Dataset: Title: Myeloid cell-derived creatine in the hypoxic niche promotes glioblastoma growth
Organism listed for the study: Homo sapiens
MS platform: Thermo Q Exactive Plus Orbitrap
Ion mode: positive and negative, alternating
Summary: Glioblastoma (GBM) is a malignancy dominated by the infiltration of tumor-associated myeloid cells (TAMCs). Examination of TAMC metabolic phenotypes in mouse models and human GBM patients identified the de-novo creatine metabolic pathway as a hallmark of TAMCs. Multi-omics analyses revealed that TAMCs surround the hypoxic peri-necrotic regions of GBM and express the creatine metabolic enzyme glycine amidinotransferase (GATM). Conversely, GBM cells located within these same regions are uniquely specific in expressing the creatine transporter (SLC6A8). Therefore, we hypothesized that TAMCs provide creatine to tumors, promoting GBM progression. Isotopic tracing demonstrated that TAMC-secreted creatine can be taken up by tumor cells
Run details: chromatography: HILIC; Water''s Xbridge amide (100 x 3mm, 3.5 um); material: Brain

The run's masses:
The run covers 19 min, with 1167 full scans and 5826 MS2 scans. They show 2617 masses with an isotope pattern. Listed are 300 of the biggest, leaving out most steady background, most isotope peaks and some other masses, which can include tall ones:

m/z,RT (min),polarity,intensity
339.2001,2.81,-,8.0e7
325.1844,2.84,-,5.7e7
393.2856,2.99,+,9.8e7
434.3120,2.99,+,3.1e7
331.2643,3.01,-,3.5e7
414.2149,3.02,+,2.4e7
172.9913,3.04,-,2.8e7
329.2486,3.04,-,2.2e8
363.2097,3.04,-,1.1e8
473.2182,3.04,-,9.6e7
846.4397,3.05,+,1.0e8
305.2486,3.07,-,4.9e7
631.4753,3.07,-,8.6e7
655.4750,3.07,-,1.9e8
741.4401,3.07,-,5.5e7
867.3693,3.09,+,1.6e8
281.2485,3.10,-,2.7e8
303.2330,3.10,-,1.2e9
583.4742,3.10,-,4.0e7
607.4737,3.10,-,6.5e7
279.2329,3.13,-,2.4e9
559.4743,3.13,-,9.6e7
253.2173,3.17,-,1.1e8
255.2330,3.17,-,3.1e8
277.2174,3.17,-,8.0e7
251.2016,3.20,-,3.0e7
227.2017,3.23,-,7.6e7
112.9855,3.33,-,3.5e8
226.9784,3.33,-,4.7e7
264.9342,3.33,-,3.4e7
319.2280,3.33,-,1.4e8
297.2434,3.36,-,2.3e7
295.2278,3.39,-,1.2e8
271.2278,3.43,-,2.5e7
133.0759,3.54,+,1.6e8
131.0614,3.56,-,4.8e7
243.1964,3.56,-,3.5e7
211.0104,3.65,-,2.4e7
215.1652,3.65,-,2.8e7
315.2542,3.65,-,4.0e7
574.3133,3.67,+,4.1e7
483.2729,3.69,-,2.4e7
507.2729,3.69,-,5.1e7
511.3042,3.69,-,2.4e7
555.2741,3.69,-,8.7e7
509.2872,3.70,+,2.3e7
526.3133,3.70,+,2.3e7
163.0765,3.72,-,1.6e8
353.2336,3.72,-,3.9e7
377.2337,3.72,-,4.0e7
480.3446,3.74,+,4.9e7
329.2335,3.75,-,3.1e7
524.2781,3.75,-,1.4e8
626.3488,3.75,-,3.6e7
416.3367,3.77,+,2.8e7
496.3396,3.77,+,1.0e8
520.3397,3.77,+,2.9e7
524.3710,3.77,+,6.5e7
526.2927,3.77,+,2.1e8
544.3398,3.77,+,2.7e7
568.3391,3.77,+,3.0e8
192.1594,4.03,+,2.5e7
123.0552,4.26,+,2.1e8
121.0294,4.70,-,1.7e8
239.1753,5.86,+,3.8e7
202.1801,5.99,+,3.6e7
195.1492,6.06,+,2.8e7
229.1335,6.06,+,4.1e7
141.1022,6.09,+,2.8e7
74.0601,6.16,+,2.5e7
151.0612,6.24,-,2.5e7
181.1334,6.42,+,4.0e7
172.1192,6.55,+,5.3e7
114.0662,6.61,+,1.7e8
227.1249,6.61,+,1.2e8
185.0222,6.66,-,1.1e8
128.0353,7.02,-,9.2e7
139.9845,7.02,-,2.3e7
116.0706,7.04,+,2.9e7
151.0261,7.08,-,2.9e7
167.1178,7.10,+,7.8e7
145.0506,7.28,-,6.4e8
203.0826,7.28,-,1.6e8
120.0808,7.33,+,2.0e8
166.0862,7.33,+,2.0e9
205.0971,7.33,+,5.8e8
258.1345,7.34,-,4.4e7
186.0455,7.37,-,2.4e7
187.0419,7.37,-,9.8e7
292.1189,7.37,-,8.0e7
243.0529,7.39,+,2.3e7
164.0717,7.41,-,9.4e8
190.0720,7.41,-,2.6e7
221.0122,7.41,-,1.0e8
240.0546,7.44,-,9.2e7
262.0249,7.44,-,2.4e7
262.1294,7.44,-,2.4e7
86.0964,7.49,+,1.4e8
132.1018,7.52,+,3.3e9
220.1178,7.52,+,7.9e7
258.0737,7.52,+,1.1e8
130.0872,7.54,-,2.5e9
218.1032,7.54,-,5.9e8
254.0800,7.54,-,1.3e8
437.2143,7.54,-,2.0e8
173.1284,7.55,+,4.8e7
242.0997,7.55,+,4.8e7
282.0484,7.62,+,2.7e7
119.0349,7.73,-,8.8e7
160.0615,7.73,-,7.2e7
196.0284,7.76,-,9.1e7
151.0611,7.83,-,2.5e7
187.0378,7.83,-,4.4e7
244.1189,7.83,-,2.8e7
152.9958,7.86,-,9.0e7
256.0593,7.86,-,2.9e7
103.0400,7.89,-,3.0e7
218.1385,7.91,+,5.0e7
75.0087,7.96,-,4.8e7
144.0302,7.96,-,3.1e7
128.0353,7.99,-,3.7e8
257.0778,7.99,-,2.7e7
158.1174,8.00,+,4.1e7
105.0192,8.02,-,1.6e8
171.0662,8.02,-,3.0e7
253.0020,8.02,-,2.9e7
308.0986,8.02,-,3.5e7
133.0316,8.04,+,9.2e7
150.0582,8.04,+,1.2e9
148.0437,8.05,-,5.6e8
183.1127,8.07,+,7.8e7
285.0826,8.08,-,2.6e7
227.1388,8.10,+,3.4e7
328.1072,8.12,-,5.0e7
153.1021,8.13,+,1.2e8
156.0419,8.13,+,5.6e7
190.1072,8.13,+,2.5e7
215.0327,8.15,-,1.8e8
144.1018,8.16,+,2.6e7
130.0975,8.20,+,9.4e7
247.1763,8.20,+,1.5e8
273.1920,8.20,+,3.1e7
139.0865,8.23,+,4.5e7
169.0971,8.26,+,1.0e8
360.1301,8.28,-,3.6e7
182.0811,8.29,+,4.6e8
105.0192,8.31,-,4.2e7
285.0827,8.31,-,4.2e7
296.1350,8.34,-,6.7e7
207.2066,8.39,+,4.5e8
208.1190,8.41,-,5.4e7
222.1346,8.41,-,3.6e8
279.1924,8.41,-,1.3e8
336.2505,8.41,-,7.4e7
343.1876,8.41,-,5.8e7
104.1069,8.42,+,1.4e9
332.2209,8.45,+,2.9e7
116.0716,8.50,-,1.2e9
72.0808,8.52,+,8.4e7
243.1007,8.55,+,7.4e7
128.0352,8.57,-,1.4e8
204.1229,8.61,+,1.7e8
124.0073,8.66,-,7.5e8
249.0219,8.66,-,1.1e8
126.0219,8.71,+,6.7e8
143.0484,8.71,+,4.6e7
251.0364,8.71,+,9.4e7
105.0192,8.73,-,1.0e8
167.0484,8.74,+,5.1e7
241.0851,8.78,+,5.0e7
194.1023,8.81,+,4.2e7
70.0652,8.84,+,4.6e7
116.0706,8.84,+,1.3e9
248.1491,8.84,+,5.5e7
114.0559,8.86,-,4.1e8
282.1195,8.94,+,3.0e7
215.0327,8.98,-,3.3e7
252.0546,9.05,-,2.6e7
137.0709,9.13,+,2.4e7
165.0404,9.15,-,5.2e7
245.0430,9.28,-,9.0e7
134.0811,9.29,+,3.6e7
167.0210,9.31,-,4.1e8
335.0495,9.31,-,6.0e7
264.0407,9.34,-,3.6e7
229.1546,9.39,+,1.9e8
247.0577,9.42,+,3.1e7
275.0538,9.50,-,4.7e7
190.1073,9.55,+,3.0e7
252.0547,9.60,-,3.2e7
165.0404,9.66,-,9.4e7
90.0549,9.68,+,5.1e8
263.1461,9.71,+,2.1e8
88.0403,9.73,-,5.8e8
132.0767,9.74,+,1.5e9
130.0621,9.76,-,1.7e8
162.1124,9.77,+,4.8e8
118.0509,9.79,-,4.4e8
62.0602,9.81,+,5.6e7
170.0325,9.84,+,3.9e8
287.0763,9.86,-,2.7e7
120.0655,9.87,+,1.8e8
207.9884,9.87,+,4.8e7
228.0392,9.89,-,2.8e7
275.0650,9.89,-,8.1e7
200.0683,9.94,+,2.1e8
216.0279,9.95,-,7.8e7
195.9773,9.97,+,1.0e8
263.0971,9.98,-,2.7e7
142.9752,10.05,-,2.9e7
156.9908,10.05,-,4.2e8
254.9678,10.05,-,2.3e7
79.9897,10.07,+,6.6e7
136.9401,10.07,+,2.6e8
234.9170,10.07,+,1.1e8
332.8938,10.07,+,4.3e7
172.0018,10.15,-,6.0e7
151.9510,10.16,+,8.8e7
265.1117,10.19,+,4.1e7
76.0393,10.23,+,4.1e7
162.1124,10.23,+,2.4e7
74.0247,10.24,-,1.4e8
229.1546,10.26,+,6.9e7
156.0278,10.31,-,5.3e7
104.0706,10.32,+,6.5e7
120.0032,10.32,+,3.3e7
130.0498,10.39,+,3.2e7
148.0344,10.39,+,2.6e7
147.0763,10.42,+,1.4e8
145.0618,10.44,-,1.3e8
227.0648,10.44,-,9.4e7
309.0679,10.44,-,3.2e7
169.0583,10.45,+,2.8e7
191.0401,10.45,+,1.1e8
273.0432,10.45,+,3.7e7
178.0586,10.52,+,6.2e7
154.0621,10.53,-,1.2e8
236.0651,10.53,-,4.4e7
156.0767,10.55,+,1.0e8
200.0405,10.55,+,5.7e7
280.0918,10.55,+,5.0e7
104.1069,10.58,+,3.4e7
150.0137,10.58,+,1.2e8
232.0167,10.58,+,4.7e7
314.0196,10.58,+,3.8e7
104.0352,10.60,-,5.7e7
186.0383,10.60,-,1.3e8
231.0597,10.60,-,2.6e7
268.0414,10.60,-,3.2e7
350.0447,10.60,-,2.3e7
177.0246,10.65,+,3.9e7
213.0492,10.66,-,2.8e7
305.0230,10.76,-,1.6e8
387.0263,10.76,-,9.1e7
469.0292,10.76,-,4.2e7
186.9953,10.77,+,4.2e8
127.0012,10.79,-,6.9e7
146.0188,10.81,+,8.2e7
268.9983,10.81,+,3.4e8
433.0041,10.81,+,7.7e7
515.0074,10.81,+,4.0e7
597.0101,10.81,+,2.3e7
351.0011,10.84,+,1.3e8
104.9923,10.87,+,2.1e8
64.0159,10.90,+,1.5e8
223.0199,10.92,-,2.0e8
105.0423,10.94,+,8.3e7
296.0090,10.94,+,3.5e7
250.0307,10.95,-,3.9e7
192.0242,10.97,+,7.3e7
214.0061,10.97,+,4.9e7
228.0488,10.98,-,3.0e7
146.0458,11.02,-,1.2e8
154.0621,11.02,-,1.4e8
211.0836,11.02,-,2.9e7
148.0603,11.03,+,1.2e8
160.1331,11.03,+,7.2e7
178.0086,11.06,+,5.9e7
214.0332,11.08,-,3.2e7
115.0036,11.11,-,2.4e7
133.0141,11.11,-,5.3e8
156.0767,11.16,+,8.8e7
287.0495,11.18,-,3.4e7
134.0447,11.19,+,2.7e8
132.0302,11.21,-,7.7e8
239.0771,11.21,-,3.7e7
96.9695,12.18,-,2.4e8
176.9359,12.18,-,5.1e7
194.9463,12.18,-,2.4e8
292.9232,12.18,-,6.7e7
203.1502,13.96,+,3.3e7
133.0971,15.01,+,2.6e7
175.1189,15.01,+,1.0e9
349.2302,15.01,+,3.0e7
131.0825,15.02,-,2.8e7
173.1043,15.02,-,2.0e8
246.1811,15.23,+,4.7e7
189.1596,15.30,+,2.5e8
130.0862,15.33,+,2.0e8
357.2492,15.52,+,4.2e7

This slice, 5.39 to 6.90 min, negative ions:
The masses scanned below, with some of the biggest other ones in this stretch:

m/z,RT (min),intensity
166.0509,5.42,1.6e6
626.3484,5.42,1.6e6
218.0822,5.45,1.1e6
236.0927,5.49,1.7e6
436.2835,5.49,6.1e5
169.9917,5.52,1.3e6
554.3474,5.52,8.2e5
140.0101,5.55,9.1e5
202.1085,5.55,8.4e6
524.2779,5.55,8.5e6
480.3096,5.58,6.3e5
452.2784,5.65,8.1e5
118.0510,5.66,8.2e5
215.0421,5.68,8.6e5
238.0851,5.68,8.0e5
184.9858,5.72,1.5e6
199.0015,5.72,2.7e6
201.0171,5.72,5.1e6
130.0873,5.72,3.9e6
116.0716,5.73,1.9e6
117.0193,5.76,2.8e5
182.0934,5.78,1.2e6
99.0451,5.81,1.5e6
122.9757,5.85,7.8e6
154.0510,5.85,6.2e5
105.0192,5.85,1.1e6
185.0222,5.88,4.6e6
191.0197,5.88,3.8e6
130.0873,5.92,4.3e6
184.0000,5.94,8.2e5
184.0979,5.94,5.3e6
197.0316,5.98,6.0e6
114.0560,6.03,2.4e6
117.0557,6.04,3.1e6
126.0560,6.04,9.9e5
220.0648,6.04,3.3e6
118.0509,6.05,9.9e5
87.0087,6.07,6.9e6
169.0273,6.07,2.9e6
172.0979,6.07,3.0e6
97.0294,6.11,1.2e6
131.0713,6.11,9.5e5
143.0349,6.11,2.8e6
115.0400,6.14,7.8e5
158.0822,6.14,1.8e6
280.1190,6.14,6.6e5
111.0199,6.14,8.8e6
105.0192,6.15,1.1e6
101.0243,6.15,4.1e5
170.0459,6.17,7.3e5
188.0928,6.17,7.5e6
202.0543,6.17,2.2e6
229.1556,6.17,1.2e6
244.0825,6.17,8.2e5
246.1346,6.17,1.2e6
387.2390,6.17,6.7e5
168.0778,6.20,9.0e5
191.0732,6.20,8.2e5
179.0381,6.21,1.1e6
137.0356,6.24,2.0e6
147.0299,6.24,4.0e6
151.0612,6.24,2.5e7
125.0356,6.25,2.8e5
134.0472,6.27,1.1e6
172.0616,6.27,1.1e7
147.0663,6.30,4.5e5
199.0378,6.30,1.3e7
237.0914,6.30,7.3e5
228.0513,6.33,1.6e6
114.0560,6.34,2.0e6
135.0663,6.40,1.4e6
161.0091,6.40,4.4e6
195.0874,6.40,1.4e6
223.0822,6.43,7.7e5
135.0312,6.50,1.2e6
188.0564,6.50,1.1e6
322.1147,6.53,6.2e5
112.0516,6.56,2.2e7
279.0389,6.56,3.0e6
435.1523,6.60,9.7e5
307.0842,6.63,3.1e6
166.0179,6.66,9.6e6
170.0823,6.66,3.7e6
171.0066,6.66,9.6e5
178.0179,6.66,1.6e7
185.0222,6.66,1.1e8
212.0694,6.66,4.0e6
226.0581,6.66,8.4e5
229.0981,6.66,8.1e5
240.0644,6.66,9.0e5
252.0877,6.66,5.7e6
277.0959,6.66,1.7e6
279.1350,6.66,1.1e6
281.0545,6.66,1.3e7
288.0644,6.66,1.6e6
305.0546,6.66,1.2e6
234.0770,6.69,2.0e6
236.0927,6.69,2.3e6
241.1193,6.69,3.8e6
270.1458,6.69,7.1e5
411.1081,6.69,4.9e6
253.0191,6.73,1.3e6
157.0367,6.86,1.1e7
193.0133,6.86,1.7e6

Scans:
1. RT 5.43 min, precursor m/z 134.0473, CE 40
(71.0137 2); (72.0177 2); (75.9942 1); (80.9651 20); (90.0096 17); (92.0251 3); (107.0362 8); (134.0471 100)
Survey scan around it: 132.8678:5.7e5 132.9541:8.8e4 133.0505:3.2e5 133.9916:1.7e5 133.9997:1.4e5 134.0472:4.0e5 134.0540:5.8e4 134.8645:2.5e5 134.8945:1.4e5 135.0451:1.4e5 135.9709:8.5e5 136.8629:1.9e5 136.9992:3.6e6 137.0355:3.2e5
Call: The ion is C5H4N5-.
Peak assignments:
90.0096: C4N3-
92.0251: C4H2N3-
107.0362: C4H3N4-
134.0471: C5H4N5- (precursor)

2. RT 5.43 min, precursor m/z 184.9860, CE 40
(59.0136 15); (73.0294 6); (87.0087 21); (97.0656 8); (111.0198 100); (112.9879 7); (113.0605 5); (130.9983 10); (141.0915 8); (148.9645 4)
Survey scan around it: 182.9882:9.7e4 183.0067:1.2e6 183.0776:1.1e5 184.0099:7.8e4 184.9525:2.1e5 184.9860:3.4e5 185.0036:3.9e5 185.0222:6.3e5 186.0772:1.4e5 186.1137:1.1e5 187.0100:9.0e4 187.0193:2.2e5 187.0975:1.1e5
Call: Low-mass fragments fit 87.0087 C3H3O3-, 73.0294 C3H5O2-, 59.0136 C2H3O2-. The spectrum may be mixed.

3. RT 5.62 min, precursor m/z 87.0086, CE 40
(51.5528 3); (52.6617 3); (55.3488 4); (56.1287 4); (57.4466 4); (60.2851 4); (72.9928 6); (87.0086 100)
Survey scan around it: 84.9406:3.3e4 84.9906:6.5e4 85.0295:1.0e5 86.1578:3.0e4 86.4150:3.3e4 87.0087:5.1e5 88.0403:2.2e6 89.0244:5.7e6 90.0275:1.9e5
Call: The ion is C3H3O3-. This ion alone may not settle the call.

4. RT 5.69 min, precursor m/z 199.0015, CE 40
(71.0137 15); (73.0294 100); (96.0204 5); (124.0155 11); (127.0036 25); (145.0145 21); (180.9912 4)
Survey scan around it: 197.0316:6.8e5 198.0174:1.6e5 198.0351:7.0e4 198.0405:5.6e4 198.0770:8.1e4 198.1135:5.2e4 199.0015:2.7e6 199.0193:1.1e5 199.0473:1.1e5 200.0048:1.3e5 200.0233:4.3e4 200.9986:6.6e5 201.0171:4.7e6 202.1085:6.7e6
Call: Formula candidates: C4H8O7P-, score 0.79; C5H8ClO6-, score 0.21. The first would be C4H9O7P as [M-H]-. If C4H8O7P-: assigned ions: 73.0294 C3H5O2-, 71.0137 C3H3O2-.

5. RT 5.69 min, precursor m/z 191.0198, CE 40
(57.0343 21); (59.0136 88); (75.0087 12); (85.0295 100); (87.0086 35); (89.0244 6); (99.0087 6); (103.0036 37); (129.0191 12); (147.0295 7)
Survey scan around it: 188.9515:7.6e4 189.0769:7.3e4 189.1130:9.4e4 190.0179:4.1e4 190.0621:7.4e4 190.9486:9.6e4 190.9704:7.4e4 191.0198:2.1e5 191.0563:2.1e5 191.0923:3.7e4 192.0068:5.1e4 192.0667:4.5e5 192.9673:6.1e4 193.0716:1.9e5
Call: The ion is C6H7O7-.
Peak assignments:
57.0343: C3H5O-
59.0136: C2H3O2-
75.0087: C2H3O3-
85.0295: C4H5O2-
87.0086: C3H3O3-
89.0244: C3H5O3-
99.0087: C4H3O3-
103.0036: C3H3O4-
129.0191: C5H5O4-
147.0295: C5H7O5-

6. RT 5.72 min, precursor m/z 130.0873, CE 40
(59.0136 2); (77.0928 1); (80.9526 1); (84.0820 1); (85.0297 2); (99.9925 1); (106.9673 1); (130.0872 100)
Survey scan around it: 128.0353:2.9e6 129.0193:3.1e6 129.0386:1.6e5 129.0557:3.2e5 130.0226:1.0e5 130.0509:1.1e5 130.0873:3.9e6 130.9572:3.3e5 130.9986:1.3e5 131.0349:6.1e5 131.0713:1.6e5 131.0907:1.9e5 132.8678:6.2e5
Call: The ion is C6H12NO2-.
Peak assignments:
59.0136: C2H3O2-
84.0820: C5H10N-
85.0297: C4H5O2-
130.0872: C6H12NO2- (precursor)

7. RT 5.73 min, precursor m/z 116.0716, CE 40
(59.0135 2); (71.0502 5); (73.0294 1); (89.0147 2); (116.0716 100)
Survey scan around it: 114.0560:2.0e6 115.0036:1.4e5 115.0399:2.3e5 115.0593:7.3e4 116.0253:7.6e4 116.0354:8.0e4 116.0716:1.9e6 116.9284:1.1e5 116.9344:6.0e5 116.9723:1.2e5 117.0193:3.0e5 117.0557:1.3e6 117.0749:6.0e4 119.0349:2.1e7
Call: The ion is C5H10NO2-.
Peak assignments:
59.0135: C2H3O2-
71.0502: C4H7O-
73.0294: C3H5O2-
116.0716: C5H10NO2- (precursor)

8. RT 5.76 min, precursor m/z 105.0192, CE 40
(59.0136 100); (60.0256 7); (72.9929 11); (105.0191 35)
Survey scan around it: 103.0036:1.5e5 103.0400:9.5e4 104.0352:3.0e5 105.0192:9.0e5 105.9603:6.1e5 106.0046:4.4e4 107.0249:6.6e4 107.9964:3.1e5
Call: The ion is C3H5O4-.
Peak assignments:
59.0136: C2H3O2-
72.9929: C2HO3-
105.0191: C3H5O4- (precursor)

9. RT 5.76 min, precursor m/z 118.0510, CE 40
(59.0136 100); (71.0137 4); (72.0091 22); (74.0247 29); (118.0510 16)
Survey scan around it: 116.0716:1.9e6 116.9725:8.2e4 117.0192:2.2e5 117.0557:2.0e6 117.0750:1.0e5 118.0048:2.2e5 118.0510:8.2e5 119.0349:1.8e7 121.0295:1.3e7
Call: Likely formula C4H9NO3 ([M-H]-, ion C4H8NO3-).
Peak assignments:
59.0136: C2H3O2-
72.0091: C2H2NO2-
74.0247: C2H4NO2-
118.0510: C4H8NO3- (precursor)
Candidates for C4H9NO3 [M-H]-, with the chance of each:
0.32 threonine, CC(O)C(N)C(=O)O
0.68 something else

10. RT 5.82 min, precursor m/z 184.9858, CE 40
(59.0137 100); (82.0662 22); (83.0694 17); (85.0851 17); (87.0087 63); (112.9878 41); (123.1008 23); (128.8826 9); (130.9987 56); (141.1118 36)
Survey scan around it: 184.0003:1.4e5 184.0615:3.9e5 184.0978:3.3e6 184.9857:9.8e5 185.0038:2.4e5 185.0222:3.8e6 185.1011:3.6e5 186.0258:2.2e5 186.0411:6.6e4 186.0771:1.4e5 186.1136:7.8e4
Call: Mass differences fit H3PO4 to 87.0087. Low-mass fragments fit 87.0087 C3H3O3-, 59.0137 C2H3O2-. Formula candidates: C4H6ClO6-, score 0.19. The spectrum may be mixed.

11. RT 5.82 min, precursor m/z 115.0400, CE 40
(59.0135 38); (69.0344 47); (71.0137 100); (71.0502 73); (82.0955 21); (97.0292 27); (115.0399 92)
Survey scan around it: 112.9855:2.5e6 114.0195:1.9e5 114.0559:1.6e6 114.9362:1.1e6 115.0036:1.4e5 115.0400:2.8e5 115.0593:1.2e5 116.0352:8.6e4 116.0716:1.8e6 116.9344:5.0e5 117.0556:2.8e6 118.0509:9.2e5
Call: The ion is C5H7O3-.
Peak assignments:
59.0135: C2H3O2-
69.0344: C4H5O-
71.0137: C3H3O2-
71.0502: C4H7O-
97.0292: C5H5O2-
115.0399: C5H7O3- (precursor)

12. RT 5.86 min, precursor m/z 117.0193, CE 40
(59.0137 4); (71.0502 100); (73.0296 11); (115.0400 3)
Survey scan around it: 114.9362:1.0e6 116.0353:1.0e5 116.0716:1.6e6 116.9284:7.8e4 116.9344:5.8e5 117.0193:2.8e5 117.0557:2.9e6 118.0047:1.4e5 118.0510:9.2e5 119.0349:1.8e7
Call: The ion is C4H5O4-. This scan alone may not settle the call. The spectrum may be mixed.

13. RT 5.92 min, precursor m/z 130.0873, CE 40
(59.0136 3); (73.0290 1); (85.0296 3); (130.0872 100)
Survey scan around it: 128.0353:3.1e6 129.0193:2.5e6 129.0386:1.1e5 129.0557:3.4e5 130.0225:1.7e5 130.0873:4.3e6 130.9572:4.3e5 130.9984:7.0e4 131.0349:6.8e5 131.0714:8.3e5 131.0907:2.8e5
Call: The ion is C6H12NO2-.
Peak assignments:
59.0136: C2H3O2-
73.0290: C3H5O2-
85.0296: C4H5O2-
130.0872: C6H12NO2- (precursor)

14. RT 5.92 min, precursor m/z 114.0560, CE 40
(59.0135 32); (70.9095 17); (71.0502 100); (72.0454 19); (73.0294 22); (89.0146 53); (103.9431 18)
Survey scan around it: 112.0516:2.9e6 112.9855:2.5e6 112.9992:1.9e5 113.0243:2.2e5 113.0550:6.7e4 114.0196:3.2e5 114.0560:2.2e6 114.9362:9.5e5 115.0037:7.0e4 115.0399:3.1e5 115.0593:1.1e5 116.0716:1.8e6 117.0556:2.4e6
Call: The ion is C5H8NO2-.
Peak assignments:
59.0135: C2H3O2-
71.0502: C4H7O-
72.0454: C3H6NO-
73.0294: C3H5O2-

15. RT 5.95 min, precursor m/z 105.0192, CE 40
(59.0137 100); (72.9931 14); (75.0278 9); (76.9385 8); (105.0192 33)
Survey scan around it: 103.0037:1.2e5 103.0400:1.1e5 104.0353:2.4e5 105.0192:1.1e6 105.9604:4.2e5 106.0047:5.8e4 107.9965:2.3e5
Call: The ion is C3H5O4-.
Peak assignments:
59.0137: C2H3O2-
72.9931: C2HO3-
105.0192: C3H5O4- (precursor)

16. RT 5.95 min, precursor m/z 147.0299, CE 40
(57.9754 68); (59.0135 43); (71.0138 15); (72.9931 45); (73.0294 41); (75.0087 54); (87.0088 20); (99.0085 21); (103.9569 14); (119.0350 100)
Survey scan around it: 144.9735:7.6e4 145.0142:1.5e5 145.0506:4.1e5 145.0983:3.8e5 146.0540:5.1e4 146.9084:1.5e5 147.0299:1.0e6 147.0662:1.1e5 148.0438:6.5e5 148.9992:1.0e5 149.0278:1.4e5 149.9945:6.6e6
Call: The ion is C5H7O5-.
Peak assignments:
59.0135: C2H3O2-
71.0138: C3H3O2-
72.9931: C2HO3-
73.0294: C3H5O2-
75.0087: C2H3O3-
87.0088: C3H3O3-
99.0085: C4H3O3-
119.0350: C4H7O4-

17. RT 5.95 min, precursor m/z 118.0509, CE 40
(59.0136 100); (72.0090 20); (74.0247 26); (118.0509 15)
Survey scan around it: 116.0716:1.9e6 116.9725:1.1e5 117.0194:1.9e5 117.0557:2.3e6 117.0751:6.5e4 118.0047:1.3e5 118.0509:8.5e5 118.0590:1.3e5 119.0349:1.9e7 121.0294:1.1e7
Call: Likely formula C4H9NO3 ([M-H]-, ion C4H8NO3-).
Peak assignments:
59.0136: C2H3O2-
72.0090: C2H2NO2-
74.0247: C2H4NO2-
118.0509: C4H8NO3- (precursor)
Candidates for C4H9NO3 [M-H]-, with the chance of each:
0.44 threonine, CC(O)C(N)C(=O)O
0.09 N-hydroxy-N-(2-hydroxyethyl)acetamide, CC(=O)N(O)CCO
0.08 .gamma.-Amino-.beta.-hydroxybutyric acid, NCC(O)CC(=O)O
0.08 N-ethoxy-N-hydroxyacetamide, CCON(O)C(C)=O
0.05 N-hydroxy-N-(1-hydroxyethyl)acetamide, CC(=O)N(O)C(C)O
0.26 something else

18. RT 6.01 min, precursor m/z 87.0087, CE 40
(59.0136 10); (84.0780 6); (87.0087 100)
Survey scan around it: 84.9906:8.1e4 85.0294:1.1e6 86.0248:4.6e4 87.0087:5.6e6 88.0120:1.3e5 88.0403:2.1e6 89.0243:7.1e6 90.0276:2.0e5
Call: The ion is C3H3O3-. This ion alone may not settle the call.
Peak assignments:
59.0136: C2H3O2-
87.0087: C3H3O3- (precursor)

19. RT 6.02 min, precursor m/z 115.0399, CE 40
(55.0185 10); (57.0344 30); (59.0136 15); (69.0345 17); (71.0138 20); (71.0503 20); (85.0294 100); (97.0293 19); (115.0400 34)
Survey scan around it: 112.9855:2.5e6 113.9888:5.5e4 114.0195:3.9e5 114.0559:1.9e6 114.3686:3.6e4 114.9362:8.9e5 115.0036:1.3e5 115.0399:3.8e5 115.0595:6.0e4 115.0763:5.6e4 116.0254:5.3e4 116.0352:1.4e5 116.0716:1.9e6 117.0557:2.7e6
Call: The ion is C5H7O3-.
Peak assignments:
55.0185: C3H3O-
57.0344: C3H5O-
59.0136: C2H3O2-
69.0345: C4H5O-
71.0138: C3H3O2-
71.0503: C4H7O-
85.0294: C4H5O2-
97.0293: C5H5O2-
115.0400: C5H7O3- (precursor)

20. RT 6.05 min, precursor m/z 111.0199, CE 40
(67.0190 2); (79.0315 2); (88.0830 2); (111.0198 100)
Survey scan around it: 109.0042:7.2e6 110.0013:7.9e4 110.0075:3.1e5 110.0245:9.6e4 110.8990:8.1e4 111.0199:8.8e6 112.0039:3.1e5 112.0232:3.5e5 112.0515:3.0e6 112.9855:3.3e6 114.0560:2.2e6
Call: Likely formula C4H4N2O2 ([M-H]-, ion C4H3N2O2-).

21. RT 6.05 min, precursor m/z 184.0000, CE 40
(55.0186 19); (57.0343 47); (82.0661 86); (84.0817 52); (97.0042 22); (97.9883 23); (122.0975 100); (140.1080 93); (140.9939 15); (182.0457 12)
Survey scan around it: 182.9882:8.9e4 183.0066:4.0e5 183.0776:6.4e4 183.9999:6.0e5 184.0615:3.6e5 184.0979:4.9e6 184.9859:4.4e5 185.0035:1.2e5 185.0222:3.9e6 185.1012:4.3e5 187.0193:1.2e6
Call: No confident match or formula. The spectrum may be mixed.

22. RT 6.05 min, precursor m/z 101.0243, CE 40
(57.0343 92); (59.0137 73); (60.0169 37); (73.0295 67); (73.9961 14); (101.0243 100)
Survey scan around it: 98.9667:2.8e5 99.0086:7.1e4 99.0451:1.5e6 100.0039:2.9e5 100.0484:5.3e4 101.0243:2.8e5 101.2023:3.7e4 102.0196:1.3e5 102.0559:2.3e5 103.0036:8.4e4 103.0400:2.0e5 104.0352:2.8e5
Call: The ion is C4H5O3-.
Peak assignments:
57.0343: C3H5O-
59.0137: C2H3O2-
73.0295: C3H5O2-
101.0243: C4H5O3- (precursor)

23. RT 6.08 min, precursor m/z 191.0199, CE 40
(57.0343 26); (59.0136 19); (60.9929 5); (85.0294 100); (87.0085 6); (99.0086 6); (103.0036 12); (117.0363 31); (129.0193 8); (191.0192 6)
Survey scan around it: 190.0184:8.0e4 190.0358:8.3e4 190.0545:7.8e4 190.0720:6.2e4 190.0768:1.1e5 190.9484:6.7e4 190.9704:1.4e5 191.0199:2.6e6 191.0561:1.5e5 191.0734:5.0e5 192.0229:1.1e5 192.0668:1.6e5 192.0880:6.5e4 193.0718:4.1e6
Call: Likely formula C6H8O7 ([M-H]-, ion C6H7O7-).
Peak assignments:
57.0343: C3H5O-
59.0136: C2H3O2-
60.9929: CHO3-
85.0294: C4H5O2-
87.0085: C3H3O3-
99.0086: C4H3O3-
103.0036: C3H3O4-
129.0193: C5H5O4-
191.0192: C6H7O7- (precursor)
Candidates for C6H8O7 [M-H]-, with the chance of each:
0.34 galactaro-1,5-lactone, O=C1OC(C(=O)O)C(O)C(O)C1O
0.20 Glucaro-1,4-lactone, O=C1OC(C(O)C(=O)O)C(O)C1O
0.46 something else

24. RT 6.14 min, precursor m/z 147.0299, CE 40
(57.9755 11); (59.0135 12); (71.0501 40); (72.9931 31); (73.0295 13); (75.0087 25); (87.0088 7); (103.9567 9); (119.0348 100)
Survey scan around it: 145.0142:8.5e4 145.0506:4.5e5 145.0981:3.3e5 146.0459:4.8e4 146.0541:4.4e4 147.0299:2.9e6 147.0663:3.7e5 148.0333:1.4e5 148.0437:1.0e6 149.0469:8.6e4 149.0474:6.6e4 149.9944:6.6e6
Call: The ion is C5H7O5-.
Peak assignments:
59.0135: C2H3O2-
72.9931: C2HO3-
73.0295: C3H5O2-
75.0087: C2H3O3-
87.0088: C3H3O3-
119.0348: C4H7O4-

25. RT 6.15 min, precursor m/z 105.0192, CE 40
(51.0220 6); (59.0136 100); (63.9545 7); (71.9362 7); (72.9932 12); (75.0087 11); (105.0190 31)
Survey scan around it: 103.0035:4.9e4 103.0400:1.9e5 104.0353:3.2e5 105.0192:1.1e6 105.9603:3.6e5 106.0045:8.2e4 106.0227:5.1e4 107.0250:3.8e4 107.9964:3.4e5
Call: The ion is C3H5O4-.
Peak assignments:
59.0136: C2H3O2-
72.9932: C2HO3-
75.0087: C2H3O3-
105.0190: C3H5O4- (precursor)

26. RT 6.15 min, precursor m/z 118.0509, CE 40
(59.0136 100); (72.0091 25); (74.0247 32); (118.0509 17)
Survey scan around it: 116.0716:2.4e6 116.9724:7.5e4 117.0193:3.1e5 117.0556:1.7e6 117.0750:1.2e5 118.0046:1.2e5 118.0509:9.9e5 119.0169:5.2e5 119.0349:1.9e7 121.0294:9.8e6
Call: Likely formula C4H9NO3 ([M-H]-, ion C4H8NO3-).
Peak assignments:
59.0136: C2H3O2-
72.0091: C2H2NO2-
74.0247: C2H4NO2-
118.0509: C4H8NO3- (precursor)
Candidates for C4H9NO3 [M-H]-, with the chance of each:
0.33 threonine, CC(O)C(N)C(=O)O
0.67 something else

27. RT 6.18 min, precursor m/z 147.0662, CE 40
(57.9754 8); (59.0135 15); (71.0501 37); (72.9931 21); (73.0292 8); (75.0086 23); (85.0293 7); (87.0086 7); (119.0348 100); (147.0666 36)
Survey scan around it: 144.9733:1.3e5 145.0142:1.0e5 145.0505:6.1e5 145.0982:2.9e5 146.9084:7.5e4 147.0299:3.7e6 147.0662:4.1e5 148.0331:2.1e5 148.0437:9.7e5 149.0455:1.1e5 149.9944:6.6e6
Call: The ion is C6H11O4-.
Peak assignments:
59.0135: C2H3O2-
71.0501: C4H7O-
72.9931: C2HO3-
73.0292: C3H5O2-
75.0086: C2H3O3-
85.0293: C4H5O2-
87.0086: C3H3O3-
119.0348: C4H7O4-
147.0666: C6H11O4- (precursor)

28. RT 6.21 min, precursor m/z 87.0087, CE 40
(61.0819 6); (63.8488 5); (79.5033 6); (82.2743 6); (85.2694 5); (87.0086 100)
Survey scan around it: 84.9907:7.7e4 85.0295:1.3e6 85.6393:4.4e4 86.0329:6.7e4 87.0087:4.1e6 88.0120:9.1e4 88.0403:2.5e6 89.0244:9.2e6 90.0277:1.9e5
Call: The ion is C3H3O3-. This ion alone may not settle the call.

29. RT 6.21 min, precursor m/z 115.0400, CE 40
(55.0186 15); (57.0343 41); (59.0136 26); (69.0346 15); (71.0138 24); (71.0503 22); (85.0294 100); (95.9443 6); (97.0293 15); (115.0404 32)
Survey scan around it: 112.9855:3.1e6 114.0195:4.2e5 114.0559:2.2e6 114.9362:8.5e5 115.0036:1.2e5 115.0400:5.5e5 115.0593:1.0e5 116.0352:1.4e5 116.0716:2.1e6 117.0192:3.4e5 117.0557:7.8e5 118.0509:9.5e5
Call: The ion is C5H7O3-.
Peak assignments:
55.0186: C3H3O-
57.0343: C3H5O-
59.0136: C2H3O2-
69.0346: C4H5O-
71.0138: C3H3O2-
71.0503: C4H7O-
85.0294: C4H5O2-
97.0293: C5H5O2-
115.0404: C5H7O3- (precursor)

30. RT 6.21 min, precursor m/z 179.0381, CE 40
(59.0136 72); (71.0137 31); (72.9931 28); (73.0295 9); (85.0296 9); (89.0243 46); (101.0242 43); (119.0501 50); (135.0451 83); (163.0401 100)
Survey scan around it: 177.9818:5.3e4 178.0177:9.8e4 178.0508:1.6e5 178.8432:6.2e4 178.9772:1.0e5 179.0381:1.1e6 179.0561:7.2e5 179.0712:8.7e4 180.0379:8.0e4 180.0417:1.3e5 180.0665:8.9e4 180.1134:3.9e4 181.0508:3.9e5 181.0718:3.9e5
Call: Low-mass fragments fit 101.0242 C4H5O3-, 89.0243 C3H5O3-, 85.0296 C4H5O2-, 73.0295 C3H5O2-, 72.9931 C2HO3-, 71.0137 C3H3O2-, 59.0136 C2H3O2-.

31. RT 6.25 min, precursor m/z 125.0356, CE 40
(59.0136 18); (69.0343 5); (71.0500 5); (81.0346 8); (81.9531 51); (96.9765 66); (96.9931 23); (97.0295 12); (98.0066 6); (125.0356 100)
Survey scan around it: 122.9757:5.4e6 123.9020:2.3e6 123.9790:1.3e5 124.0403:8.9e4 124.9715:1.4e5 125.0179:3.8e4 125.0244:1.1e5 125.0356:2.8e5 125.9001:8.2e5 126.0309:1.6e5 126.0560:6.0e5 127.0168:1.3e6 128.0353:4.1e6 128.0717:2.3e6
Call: Ion formula probably C5H5N2O2-. This spectrum alone may not be enough to confirm it. The spectrum may be mixed.

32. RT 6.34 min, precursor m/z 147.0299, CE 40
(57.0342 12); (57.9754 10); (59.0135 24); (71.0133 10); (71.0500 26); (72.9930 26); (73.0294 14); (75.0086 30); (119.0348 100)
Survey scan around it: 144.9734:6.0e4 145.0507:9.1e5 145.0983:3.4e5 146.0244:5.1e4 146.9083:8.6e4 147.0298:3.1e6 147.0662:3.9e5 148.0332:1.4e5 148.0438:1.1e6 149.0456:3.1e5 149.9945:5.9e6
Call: The ion is C5H7O5-.
Peak assignments:
57.0342: C3H5O-
59.0135: C2H3O2-
71.0133: C3H3O2-
72.9930: C2HO3-
73.0294: C3H5O2-
75.0086: C2H3O3-
119.0348: C4H7O4-

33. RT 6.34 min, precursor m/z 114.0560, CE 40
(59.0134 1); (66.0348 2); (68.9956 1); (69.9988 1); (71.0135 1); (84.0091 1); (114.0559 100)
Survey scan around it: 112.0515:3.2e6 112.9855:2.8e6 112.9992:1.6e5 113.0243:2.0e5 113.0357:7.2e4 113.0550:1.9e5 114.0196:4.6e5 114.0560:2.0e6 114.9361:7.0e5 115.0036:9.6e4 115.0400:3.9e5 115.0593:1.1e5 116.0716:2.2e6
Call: The ion is C5H8NO2-.
Peak assignments:
59.0134: C2H3O2-
66.0348: C4H4N-
71.0135: C3H3O2-
84.0091: C3H2NO2-
114.0559: C5H8NO2- (precursor)

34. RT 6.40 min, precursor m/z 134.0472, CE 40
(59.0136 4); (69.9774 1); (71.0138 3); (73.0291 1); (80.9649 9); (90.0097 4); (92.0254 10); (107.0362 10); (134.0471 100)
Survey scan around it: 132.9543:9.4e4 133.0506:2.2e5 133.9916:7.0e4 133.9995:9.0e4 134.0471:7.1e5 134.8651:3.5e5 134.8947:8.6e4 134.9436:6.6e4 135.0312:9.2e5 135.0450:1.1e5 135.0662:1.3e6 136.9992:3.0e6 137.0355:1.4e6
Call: The ion is C5H4N5-.
Peak assignments:
90.0097: C4N3-
92.0254: C4H2N3-
107.0362: C4H3N4-
134.0471: C5H4N5- (precursor)

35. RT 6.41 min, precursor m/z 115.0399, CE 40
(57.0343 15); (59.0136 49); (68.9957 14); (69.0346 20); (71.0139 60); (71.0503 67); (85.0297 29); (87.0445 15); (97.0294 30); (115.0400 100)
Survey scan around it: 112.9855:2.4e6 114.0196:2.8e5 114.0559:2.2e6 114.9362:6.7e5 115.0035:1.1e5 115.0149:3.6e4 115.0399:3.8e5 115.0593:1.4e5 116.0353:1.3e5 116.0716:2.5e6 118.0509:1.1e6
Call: The ion is C5H7O3-.
Peak assignments:
57.0343: C3H5O-
59.0136: C2H3O2-
69.0346: C4H5O-
71.0139: C3H3O2-
71.0503: C4H7O-
85.0297: C4H5O2-
87.0445: C4H7O2-
97.0294: C5H5O2-
115.0400: C5H7O3- (precursor)

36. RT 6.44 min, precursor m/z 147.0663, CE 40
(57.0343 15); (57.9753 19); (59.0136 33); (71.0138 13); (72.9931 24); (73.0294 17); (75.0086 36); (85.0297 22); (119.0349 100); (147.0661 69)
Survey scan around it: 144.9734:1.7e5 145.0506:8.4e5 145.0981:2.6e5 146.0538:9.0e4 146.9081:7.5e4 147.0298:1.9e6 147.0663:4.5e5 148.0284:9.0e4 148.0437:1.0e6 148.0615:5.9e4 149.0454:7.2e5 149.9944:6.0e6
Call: The ion is C6H11O4-.
Peak assignments:
57.0343: C3H5O-
59.0136: C2H3O2-
71.0138: C3H3O2-
72.9931: C2HO3-
73.0294: C3H5O2-
75.0086: C2H3O3-
85.0297: C4H5O2-
119.0349: C4H7O4-
147.0661: C6H11O4- (precursor)

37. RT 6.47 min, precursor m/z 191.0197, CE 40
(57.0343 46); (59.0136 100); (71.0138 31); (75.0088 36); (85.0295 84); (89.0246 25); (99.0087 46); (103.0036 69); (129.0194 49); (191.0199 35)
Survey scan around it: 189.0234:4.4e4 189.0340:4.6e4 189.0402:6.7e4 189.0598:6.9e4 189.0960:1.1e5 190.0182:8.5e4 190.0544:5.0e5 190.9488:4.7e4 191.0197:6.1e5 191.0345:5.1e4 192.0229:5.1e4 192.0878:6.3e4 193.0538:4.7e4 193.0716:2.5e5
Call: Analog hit: Gluconic acid | O=C(O)C(O)C(O)C(O)C(O)CO | [M-H-H2O]- | delta +13.9793 | +O -H2. Ion formula C6H7O7-. Probably CH2 oxidized to a carbonyl; the site is not known. The scaffold is a hypothesis.
Peak assignments:
57.0343: C3H5O-
59.0136: C2H3O2-
71.0138: C3H3O2-
75.0088: C2H3O3-
85.0295: C4H5O2-
89.0246: C3H5O3-
99.0087: C4H3O3-
103.0036: C3H3O4-
129.0194: C5H5O4-
191.0199: C6H7O7- (precursor)

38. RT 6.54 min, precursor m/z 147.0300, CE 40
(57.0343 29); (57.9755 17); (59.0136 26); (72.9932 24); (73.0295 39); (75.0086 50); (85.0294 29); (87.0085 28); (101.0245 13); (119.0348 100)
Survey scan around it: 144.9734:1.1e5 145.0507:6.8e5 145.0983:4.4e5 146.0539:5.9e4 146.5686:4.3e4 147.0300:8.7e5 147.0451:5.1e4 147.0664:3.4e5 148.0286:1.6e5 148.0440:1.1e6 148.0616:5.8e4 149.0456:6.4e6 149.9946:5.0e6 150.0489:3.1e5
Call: The ion is C5H7O5-.
Peak assignments:
57.0343: C3H5O-
59.0136: C2H3O2-
72.9932: C2HO3-
73.0295: C3H5O2-
75.0086: C2H3O3-
85.0294: C4H5O2-
87.0085: C3H3O3-
101.0245: C4H5O3-
119.0348: C4H7O4-

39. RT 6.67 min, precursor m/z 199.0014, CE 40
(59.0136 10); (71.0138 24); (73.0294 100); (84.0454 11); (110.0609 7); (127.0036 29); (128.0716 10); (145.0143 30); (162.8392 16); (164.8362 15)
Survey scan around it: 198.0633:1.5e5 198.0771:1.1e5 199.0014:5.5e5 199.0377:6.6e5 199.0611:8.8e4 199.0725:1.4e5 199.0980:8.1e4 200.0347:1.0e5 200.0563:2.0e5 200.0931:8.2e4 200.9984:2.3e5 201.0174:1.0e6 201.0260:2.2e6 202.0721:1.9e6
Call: Low-mass fragments fit 127.0036 C5H3O4-, 73.0294 C3H5O2-, 71.0138 C3H3O2-, 59.0136 C2H3O2-. Formula candidates: C5H8ClO6-, score 0.19. The spectrum may be mixed.

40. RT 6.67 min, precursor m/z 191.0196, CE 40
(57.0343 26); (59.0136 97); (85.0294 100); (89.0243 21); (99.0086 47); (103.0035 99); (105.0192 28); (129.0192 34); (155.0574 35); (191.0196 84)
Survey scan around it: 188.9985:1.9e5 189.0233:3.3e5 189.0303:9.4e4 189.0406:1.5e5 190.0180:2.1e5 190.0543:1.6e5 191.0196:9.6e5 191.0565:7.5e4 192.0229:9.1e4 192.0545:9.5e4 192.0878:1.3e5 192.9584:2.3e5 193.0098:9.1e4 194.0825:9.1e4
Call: Level 3: related to the [M-H-H2O]- ion of Gluconic acid, O=C(O)C(O)C(O)C(O)C(O)CO, with +O -H2 (+13.9793 Da). Ion formula C6H7O7-. Probably CH2 oxidized to a carbonyl; the site is not known. Treat the relationship as a lead only.
Peak assignments:
57.0343: C3H5O-
59.0136: C2H3O2-
85.0294: C4H5O2-
89.0243: C3H5O3-
99.0086: C4H3O3-
103.0035: C3H3O4-
129.0192: C5H5O4-
191.0196: C6H7O7- (precursor)

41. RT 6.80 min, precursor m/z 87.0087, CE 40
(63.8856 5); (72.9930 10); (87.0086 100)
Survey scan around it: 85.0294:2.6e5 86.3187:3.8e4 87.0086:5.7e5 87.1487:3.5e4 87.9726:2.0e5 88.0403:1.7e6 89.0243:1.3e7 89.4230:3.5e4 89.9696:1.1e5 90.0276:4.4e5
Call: Ion formula probably C3H3O3-. This scan alone may not settle the call.
Peak assignments:
72.9930: C2HO3-
87.0086: C3H3O3- (precursor)
Candidates for C3H4O3 [M-H]-, with the chance of each:
0.20 Glycidic acid, O=C(O)C1CO1
0.04 2,3-dihydroxycyclopropan-1-one, O=C1C(O)C1O
0.76 something else

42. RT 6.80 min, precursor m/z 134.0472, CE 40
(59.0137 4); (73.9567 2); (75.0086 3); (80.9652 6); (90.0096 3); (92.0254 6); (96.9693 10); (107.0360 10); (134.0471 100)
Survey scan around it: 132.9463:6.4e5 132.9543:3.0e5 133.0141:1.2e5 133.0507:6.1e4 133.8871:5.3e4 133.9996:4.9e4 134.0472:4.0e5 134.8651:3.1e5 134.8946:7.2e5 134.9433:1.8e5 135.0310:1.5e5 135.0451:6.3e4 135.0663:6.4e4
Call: The ion is C5H4N5-.

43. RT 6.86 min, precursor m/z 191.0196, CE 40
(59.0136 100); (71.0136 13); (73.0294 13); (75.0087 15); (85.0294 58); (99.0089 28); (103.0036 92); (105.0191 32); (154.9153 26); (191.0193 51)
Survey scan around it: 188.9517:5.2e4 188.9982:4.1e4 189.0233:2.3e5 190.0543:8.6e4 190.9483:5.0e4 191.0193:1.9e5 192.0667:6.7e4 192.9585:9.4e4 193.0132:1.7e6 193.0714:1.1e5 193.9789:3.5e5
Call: Likely formula C6H8O7 ([M-H]-, ion C6H7O7-).
Peak assignments:
59.0136: C2H3O2-
71.0136: C3H3O2-
73.0294: C3H5O2-
75.0087: C2H3O3-
85.0294: C4H5O2-
99.0089: C4H3O3-
103.0036: C3H3O4-
105.0191: C3H5O4-
191.0193: C6H7O7- (precursor)
Candidates for C6H8O7 [M-H]-, with the chance of each:
0.29 3-hydroxy-3,6-bis(hydroxymethyl)-1,4-dioxane-2,5-dione, O=C1OC(O)(CO)C(=O)OC1CO
0.10 3-hydroxy-2-(3-hydroxy-2-oxopropanoyl)oxypropanoic acid, O=C(CO)C(=O)OC(CO)C(=O)O
0.06 O=C(O)C(=O)C(=O)C(O)C(O)CO
0.03 O=C(CO)C(=O)OC(=O)C(O)CO (in silico)
0.52 something else

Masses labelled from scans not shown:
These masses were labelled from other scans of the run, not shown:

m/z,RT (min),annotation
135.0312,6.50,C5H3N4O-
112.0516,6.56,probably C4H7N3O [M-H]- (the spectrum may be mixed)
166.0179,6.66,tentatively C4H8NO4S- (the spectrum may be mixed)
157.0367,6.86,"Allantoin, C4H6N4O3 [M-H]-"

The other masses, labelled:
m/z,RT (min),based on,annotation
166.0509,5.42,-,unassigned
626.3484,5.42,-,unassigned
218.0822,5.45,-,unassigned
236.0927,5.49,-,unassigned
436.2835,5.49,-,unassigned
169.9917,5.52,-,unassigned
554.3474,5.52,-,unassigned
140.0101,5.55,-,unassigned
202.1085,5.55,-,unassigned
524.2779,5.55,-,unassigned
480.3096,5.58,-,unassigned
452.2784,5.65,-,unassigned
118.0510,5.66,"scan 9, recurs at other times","probably C4H9NO3 [M-H]- (perhaps background, or a peak's tail)"
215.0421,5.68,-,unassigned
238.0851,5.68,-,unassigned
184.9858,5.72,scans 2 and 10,unassigned
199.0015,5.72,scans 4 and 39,unassigned
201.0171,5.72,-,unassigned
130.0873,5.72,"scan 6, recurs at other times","C6H12NO2- (perhaps background, or a peak's tail)"
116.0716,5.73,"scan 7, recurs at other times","C5H10NO2- (perhaps background, or a peak's tail)"
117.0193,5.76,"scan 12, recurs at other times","probably C4H5O4- (the spectrum may be mixed) (perhaps background, or a peak's tail)"
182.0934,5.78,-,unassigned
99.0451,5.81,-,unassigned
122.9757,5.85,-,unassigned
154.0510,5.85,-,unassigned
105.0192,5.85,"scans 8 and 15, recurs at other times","C3H5O4- (perhaps background, or a peak's tail)"
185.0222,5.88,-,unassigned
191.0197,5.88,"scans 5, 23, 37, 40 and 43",probably C6H8O7 [M-H]-
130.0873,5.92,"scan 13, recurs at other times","C6H12NO2- (perhaps background, or a peak's tail)"
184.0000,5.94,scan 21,unassigned
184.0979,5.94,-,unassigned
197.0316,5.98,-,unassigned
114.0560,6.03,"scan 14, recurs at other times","C5H8NO2- (perhaps background, or a peak's tail)"
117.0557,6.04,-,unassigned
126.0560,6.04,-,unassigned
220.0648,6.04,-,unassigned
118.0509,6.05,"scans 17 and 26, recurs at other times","probably C4H9NO3 [M-H]- (perhaps background, or a peak's tail)"
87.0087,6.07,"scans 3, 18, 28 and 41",probably C3H3O3-
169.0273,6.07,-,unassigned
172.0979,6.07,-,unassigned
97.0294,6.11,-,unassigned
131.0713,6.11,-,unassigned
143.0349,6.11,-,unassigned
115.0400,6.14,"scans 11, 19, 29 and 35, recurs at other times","C5H7O3- (perhaps background, or a peak's tail)"
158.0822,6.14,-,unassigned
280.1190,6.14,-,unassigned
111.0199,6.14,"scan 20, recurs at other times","probably C4H4N2O2 [M-H]- (perhaps background, or a peak's tail)"
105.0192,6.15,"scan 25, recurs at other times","C3H5O4- (perhaps background, or a peak's tail)"
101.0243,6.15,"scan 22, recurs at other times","C4H5O3- (perhaps background, or a peak's tail)"
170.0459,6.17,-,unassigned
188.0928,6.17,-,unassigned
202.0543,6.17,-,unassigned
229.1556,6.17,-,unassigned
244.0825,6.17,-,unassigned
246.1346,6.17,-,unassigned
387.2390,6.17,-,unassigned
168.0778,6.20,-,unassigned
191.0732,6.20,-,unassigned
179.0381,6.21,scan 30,unassigned
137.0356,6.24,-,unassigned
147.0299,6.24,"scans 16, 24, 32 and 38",C5H7O5-
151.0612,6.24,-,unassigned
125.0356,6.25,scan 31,tentatively C5H5N2O2- (the spectrum may be mixed)
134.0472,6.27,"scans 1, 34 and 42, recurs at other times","C5H4N5- (perhaps background, or a peak's tail)"
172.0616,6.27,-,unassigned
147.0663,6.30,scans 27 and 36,C6H11O4-
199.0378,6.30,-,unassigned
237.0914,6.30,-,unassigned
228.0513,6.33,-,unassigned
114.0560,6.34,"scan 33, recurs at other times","C5H8NO2- (perhaps background, or a peak's tail)"
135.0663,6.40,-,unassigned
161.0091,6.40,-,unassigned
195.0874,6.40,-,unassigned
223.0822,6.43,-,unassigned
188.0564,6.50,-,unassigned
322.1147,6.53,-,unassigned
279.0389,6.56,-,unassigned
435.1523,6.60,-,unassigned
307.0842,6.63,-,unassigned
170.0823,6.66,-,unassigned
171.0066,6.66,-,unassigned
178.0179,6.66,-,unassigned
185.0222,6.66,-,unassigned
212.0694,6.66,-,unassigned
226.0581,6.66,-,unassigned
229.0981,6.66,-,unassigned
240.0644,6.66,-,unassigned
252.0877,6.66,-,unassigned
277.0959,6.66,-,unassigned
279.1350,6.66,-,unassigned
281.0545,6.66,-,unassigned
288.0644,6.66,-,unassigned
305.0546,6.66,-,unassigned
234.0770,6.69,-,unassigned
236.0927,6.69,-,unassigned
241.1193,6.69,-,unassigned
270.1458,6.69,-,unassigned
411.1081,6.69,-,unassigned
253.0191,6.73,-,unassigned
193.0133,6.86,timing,probably [M+Cl]- of the molecule that gives 157.0367 (Allantoin)

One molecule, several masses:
- At 6.86 min, 2 masses probably come from one molecule, Allantoin (C4H6N4O3): 157.0367 [M-H]- and 193.0133 [M+Cl]-.